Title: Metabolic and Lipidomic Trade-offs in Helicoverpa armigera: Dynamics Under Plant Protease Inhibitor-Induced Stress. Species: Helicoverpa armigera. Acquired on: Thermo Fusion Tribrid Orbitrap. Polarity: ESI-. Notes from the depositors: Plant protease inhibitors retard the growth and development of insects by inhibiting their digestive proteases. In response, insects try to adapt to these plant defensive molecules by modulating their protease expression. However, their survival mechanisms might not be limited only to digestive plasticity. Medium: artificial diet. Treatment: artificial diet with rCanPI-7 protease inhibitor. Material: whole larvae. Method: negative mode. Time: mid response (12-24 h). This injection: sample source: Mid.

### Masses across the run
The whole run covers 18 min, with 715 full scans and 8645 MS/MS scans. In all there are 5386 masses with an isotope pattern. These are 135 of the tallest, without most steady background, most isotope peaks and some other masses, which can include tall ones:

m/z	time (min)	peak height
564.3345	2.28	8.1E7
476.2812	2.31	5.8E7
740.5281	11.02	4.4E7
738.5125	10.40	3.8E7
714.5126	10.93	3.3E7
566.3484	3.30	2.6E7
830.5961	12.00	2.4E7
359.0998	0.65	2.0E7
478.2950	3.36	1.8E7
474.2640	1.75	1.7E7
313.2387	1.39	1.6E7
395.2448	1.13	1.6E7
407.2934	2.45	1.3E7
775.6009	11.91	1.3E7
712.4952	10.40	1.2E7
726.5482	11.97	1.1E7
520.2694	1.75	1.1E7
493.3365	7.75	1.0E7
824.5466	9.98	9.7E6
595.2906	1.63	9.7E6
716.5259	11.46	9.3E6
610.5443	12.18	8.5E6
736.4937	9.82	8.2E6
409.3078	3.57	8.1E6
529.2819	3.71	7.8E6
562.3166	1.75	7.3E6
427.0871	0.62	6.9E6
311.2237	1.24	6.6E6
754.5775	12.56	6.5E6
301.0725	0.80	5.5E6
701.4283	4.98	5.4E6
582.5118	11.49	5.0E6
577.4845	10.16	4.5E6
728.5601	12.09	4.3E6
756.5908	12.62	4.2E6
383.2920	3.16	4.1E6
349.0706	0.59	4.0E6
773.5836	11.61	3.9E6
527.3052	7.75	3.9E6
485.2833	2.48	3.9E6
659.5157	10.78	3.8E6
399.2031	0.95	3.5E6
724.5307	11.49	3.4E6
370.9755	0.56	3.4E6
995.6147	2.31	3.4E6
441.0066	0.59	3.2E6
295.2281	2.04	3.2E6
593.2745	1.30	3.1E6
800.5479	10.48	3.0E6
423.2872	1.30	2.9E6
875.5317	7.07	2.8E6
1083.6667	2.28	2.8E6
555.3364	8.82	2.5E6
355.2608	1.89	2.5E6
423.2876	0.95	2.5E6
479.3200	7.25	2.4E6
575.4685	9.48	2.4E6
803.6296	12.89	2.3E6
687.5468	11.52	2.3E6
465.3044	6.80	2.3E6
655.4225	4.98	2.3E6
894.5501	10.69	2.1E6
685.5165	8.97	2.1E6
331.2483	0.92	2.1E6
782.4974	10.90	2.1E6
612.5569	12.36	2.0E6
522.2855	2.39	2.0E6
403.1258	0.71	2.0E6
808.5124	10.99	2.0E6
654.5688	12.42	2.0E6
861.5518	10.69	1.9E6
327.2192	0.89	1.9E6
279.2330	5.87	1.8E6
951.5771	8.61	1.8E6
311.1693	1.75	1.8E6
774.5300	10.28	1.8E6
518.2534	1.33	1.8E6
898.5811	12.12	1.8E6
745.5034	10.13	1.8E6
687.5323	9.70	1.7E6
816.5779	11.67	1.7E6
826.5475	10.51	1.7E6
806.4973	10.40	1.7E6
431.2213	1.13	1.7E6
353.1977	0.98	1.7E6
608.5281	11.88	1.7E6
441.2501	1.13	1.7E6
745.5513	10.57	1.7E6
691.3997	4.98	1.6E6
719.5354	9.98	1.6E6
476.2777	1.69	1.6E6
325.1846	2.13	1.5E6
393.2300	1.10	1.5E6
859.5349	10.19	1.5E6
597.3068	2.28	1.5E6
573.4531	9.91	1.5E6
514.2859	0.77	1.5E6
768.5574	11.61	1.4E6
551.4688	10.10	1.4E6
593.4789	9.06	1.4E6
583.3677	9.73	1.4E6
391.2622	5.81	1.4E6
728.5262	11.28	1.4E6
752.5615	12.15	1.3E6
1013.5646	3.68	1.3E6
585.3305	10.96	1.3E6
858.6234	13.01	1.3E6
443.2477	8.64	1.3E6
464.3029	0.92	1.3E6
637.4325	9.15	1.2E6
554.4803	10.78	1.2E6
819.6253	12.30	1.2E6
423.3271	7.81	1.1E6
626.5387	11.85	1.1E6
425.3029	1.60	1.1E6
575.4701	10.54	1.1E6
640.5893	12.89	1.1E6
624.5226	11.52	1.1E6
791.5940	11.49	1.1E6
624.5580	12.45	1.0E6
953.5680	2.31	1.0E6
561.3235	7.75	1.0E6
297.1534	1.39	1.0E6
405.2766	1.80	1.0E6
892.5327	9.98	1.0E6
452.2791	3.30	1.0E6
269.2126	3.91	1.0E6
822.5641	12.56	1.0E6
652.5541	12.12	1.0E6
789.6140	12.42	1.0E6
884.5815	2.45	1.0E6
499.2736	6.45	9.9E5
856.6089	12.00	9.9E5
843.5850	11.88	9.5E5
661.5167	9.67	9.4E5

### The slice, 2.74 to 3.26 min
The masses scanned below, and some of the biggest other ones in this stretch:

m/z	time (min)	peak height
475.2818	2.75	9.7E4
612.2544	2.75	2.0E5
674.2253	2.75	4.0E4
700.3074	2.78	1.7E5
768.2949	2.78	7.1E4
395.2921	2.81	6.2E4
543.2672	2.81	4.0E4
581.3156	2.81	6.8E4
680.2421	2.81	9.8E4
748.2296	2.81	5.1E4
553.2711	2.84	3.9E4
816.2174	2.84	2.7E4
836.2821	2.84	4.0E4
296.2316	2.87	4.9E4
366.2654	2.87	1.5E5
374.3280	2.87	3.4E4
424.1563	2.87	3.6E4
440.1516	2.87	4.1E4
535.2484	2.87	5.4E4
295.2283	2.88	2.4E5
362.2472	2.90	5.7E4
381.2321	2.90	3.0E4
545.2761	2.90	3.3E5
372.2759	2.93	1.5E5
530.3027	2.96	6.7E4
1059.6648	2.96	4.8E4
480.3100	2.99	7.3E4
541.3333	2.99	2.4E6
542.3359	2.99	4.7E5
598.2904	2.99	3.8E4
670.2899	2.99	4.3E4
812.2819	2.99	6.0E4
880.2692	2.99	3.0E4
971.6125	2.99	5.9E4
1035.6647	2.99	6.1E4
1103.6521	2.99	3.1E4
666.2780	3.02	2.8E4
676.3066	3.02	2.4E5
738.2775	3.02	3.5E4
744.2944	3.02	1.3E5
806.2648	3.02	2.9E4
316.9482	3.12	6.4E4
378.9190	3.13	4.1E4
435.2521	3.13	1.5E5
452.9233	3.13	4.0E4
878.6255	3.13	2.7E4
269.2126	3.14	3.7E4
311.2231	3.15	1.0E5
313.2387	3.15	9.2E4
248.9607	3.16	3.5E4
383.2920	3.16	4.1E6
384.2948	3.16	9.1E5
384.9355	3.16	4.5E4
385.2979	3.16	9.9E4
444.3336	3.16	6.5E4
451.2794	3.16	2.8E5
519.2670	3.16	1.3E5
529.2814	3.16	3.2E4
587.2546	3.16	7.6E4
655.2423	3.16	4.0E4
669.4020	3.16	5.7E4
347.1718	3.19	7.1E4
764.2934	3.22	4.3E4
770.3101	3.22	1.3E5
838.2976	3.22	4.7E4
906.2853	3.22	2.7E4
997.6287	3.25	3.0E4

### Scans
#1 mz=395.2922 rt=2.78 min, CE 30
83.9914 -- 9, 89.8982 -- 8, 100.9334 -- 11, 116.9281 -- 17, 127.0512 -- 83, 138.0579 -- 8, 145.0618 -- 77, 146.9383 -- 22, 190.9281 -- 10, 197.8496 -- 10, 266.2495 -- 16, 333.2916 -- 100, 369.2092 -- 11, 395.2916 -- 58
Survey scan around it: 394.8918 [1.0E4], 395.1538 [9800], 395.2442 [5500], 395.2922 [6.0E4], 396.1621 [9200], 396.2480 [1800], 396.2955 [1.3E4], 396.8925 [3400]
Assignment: Likely formula C22H40N2O4 ([M-H]-, ion C22H39N2O4-). (p = 0.93) Class: Carboxylic acids and derivatives.

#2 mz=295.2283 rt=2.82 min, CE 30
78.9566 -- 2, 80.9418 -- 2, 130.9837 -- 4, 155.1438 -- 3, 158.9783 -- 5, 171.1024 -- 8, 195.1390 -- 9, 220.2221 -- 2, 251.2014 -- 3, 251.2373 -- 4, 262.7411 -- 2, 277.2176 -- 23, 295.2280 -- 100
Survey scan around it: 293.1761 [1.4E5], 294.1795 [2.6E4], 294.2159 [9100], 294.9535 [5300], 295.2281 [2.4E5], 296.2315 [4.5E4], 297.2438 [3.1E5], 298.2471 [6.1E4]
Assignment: Fragments: 277.2176 C18H29O2-, 195.1390 C12H19O2-. Composition C18H31O3-; not identified further. (p = 0.98) Class: Fatty Acyls.

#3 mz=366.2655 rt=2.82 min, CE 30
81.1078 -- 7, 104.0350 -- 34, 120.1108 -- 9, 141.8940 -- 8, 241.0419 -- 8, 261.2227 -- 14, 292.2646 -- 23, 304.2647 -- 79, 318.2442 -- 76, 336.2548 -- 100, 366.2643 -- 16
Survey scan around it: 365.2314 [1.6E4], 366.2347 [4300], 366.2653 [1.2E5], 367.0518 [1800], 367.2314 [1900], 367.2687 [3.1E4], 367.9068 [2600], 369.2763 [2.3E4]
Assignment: Losses from the precursor: CH2O to 336.2548, C2H2O3 to 292.2646. A weak lead: FA 18:2 amide of serine, C21H37NO4, [M-H]-. (p = 0.66)

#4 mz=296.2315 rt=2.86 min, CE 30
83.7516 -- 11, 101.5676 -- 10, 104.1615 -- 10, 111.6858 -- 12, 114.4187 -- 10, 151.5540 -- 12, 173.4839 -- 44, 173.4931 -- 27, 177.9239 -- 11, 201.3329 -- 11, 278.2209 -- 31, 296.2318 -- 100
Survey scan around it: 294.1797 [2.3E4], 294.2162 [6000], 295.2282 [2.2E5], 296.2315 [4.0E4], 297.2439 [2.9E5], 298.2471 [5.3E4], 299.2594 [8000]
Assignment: Losses from the precursor: H2O to 278.2209. Best ion formula, uncertain: C18H31O3-. What was isolated is the M+1 isotope of that ion.

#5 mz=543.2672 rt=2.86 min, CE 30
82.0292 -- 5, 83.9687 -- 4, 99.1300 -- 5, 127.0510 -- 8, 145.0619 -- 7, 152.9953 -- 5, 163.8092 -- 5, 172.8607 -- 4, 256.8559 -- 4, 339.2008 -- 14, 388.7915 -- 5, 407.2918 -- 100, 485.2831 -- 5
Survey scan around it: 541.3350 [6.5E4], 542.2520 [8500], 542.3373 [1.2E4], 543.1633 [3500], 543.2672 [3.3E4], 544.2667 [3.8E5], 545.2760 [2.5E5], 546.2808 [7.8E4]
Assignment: Unknown.

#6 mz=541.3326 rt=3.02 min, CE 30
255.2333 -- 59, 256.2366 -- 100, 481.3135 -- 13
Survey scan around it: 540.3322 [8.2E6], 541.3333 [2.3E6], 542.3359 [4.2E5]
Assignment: Composition C25H51NO9P-; not identified further. What was isolated is the M+1 isotope of that ion.

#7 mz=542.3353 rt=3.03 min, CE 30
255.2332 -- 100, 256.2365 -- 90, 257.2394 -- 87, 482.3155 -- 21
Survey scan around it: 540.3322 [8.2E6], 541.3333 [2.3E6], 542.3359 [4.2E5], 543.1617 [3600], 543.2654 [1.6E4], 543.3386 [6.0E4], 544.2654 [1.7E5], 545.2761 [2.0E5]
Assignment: Losses from the precursor: C2H4O2 to 482.3155. A weak lead: LPC 16:0, C24H50NO7P, [M+HCOO]-. What was isolated is the M+2 isotope of that ion. (p = 0.63)

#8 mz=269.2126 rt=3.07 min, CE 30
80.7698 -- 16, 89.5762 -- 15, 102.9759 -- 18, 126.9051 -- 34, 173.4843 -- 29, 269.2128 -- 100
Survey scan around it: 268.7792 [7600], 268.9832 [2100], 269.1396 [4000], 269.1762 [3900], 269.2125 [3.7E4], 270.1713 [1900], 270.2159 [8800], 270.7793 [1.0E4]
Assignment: Best ion formula, uncertain: C16H29O3-. This scan alone may not settle the call. Much of the strong signal is not assigned to this ion.

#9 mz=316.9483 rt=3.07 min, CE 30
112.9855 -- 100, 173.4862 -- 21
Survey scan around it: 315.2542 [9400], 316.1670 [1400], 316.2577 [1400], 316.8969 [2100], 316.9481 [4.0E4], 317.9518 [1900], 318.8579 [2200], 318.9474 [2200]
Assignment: Likely inorganic or metal-containing ion. This scan alone may not settle the call. (p = 0.78)

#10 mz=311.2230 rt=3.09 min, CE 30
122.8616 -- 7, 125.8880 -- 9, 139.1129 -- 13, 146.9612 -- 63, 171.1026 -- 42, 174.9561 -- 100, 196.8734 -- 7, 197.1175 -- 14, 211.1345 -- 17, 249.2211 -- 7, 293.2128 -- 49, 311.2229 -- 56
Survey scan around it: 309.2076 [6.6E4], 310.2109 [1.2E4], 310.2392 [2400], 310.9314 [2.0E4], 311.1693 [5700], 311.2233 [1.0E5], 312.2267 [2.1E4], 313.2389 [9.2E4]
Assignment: Losses from the precursor: H2O to 293.2128. Assigned ions: 293.2128 C18H29O3-, 171.1026 C9H15O3-. Best ion formula, uncertain: C18H31O4-. Possibly formed in the source.

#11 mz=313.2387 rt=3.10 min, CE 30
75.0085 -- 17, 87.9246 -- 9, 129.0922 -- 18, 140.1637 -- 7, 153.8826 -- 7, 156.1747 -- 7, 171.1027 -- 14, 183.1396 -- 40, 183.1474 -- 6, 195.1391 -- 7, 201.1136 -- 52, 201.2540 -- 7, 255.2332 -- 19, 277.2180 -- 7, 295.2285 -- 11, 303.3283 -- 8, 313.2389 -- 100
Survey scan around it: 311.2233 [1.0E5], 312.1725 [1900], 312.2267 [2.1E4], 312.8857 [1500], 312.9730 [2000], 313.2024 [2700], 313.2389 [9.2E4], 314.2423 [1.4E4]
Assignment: Losses from the precursor: H2O to 295.2285, 2 H2O to 277.2180. Likely the lipid FA 18:1;O2 (C18H34O4, [M-H]-). (p = 0.77)

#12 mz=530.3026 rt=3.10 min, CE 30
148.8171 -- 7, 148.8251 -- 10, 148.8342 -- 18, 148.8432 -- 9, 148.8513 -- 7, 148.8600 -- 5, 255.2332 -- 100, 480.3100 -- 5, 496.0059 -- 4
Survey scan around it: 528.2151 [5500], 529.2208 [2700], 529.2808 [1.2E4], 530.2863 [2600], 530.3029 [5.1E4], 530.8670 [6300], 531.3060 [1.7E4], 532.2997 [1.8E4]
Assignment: Tentative formulas, best first: C24H50ClNO7P-, score 0.24.

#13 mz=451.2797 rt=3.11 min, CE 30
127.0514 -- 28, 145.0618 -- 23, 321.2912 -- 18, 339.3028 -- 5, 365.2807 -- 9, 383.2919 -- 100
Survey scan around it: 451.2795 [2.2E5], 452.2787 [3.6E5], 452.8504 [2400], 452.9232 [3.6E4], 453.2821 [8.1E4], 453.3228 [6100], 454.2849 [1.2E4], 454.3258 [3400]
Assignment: No annotation.

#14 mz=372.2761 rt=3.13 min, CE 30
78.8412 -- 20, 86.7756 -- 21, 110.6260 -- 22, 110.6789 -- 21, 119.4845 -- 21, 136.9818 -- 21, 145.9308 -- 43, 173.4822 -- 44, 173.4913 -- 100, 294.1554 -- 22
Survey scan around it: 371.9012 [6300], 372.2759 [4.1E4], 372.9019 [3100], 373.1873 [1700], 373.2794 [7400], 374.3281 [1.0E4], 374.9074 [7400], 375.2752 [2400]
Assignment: Best ion formula, uncertain: C20H38NO5-. Much of the strong signal is not assigned to this ion.

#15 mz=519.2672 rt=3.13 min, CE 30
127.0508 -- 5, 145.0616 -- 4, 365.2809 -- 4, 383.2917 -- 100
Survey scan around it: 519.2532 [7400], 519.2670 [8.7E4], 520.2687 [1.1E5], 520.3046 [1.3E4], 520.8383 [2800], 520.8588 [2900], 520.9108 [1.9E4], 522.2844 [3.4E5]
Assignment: No confident match or formula.

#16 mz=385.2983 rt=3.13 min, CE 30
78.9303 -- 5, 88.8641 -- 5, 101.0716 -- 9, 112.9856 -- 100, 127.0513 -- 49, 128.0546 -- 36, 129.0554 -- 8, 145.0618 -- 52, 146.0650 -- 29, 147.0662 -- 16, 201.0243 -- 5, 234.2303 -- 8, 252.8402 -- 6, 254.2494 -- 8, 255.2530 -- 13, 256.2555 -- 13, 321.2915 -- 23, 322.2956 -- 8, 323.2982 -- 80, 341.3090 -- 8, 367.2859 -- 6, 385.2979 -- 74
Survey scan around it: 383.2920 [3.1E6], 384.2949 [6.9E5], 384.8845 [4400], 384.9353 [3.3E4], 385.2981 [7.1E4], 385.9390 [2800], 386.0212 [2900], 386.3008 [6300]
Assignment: Losses from the precursor: C5H7NO3 to 256.2555.

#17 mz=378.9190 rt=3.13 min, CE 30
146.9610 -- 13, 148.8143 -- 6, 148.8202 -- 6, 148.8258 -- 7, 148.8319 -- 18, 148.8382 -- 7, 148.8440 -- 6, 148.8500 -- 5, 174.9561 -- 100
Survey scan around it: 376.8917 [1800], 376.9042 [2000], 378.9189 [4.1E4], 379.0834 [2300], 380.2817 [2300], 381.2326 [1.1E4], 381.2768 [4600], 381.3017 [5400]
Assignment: Likely inorganic or metal-containing ion. (p = 0.80)

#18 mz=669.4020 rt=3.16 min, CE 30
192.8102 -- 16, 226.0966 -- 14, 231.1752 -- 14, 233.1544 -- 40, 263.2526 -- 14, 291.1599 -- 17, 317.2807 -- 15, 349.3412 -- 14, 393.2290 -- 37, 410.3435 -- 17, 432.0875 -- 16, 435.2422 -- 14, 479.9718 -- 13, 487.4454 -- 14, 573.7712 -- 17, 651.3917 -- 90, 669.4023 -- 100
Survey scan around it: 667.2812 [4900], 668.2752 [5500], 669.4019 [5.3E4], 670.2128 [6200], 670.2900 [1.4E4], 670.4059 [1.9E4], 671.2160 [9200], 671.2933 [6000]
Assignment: Losses from the precursor: H2O to 651.3917. Tentative formulas, best first: C40H53N4O5-, score 0.11.

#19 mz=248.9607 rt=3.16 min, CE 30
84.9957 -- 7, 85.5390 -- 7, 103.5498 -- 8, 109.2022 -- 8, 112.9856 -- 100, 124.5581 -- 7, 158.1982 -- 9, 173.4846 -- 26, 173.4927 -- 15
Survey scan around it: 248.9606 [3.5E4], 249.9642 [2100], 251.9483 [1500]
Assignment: Likely inorganic or metal-containing ion. This scan alone may not settle the call. (p = 0.78)

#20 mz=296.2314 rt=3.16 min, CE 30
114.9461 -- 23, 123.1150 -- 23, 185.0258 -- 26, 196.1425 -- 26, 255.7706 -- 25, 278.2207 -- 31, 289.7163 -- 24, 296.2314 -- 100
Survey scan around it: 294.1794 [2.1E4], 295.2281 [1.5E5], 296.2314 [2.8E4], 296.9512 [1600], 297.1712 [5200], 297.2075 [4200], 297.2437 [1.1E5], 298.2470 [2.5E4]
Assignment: Losses from the precursor: H2O to 278.2207. Best ion formula, uncertain: C18H31O3-. What was isolated is the M+1 isotope of that ion.

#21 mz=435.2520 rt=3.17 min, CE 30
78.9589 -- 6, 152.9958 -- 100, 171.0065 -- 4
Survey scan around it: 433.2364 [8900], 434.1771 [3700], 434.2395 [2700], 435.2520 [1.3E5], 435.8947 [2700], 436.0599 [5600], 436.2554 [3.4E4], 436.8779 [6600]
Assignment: Composition C21H40O7P-; not identified further. (p = 1.00) Class: Glycerophospholipids. Possibly formed in the source.

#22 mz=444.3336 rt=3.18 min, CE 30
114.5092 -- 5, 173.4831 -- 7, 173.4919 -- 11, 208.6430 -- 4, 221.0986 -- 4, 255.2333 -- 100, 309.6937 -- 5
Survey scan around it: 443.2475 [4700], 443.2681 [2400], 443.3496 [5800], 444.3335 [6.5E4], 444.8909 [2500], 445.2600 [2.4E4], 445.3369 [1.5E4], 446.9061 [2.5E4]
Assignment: Composition C24H46NO6-; not identified further. (p = 0.92)

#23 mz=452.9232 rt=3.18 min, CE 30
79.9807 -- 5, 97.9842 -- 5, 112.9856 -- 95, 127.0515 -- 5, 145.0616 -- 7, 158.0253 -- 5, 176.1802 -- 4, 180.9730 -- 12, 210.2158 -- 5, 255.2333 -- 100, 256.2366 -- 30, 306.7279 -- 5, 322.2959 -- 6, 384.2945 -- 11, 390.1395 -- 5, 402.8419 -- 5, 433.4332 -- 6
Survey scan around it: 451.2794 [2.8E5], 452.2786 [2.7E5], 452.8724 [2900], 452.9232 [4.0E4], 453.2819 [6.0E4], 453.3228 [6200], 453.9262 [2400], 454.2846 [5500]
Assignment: Likely inorganic or metal-containing ion. This scan alone may not settle the call. (p = 0.78) The spectrum may be mixed.

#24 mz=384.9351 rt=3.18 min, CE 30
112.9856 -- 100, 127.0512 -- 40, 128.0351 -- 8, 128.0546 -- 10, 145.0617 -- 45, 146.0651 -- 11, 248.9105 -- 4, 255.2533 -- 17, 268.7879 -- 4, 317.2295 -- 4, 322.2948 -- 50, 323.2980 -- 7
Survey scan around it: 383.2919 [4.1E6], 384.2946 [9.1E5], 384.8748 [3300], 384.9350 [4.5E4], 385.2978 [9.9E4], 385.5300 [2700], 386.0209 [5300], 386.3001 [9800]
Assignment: No annotation. The spectrum may be mixed.

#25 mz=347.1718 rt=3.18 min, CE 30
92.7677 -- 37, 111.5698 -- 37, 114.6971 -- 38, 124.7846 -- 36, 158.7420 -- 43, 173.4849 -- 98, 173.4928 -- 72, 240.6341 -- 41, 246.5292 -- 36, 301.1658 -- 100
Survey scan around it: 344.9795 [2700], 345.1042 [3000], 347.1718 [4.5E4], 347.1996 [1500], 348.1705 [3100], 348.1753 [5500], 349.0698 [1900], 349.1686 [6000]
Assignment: Losses from the precursor: CH2O2 to 301.1658. Best ion formula, uncertain: C16H27O8-. This scan alone may not settle the call. Much of the strong signal is not assigned to this ion.

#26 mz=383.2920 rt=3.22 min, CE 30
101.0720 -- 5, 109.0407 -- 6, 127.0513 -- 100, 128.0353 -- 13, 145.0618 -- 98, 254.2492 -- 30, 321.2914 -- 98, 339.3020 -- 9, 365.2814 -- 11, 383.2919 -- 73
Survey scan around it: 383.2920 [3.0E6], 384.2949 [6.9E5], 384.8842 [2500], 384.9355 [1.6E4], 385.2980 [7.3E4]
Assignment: Composition C21H39N2O4-; not identified further. (p = 1.00) Class: Carboxylic acids and derivatives.

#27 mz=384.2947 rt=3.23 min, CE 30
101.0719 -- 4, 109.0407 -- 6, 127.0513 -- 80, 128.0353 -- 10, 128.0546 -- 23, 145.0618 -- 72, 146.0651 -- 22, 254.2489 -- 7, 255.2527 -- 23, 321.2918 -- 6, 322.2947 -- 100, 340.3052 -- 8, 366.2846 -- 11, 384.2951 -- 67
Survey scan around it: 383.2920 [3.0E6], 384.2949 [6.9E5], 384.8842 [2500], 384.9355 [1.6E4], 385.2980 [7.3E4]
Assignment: Losses from the precursor: H2O to 366.2846, C5H7NO3 to 255.2527. Composition C21H39N2O4-; not identified further. What was isolated is the M+1 isotope of that ion.

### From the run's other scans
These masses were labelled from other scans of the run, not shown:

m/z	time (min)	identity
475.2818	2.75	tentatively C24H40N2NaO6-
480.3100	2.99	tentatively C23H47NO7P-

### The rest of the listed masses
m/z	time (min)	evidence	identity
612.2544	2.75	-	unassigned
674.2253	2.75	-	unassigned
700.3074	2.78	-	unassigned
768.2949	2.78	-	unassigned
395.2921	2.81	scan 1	probably C22H40N2O4 [M-H]-
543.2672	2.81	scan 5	unassigned
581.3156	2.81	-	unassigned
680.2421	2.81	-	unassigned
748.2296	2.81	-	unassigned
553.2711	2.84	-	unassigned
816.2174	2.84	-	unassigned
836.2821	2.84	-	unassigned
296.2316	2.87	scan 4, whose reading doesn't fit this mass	unassigned
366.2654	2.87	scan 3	tentatively FA 18:2 amide of serine, C21H37NO4 [M-H]-
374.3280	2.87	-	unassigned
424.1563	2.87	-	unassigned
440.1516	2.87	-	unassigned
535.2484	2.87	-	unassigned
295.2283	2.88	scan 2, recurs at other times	C18H31O3- (perhaps background, or a peak's tail)
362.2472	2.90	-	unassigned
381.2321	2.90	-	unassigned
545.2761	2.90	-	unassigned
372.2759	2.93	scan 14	tentatively C20H38NO5- (the spectrum may be mixed)
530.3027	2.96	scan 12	unassigned
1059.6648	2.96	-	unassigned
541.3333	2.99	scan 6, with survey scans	probably an isotope peak of 540.3320
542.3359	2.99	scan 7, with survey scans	probably an isotope peak of 540.3320
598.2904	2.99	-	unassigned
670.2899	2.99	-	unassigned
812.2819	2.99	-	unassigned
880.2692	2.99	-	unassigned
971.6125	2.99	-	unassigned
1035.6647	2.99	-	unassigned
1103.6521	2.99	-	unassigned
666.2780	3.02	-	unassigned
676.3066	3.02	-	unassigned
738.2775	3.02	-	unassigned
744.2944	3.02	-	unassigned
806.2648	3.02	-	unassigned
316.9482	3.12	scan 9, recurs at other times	probably an inorganic or metal-containing ion (perhaps background, or a peak's tail)
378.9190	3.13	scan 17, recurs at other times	probably an inorganic or metal-containing ion (perhaps background, or a peak's tail)
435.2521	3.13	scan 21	C21H40O7P-
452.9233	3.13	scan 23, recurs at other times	probably an inorganic or metal-containing ion (perhaps background, or a peak's tail)
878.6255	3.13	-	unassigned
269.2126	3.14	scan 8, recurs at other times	tentatively C16H29O3- (the spectrum may be mixed) (perhaps background, or a peak's tail)
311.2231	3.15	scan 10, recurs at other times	tentatively C18H31O4- (perhaps background, or a peak's tail)
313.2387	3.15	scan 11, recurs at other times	likely FA 18:1;O2, C18H34O4 [M-H]- (perhaps background, or a peak's tail)
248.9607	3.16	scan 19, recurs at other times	probably an inorganic or metal-containing ion (perhaps background, or a peak's tail)
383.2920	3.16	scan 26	C21H39N2O4-
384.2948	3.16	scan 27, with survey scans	probably an isotope peak of 383.2920
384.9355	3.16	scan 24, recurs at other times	unassigned (perhaps background, or a peak's tail)
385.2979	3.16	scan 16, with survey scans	probably an isotope peak of 383.2920
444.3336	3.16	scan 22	C24H46NO6-
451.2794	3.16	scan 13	unassigned
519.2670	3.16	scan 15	unassigned
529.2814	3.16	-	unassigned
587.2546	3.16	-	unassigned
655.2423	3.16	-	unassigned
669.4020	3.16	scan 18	unassigned
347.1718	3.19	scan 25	tentatively C16H27O8- (the spectrum may be mixed)
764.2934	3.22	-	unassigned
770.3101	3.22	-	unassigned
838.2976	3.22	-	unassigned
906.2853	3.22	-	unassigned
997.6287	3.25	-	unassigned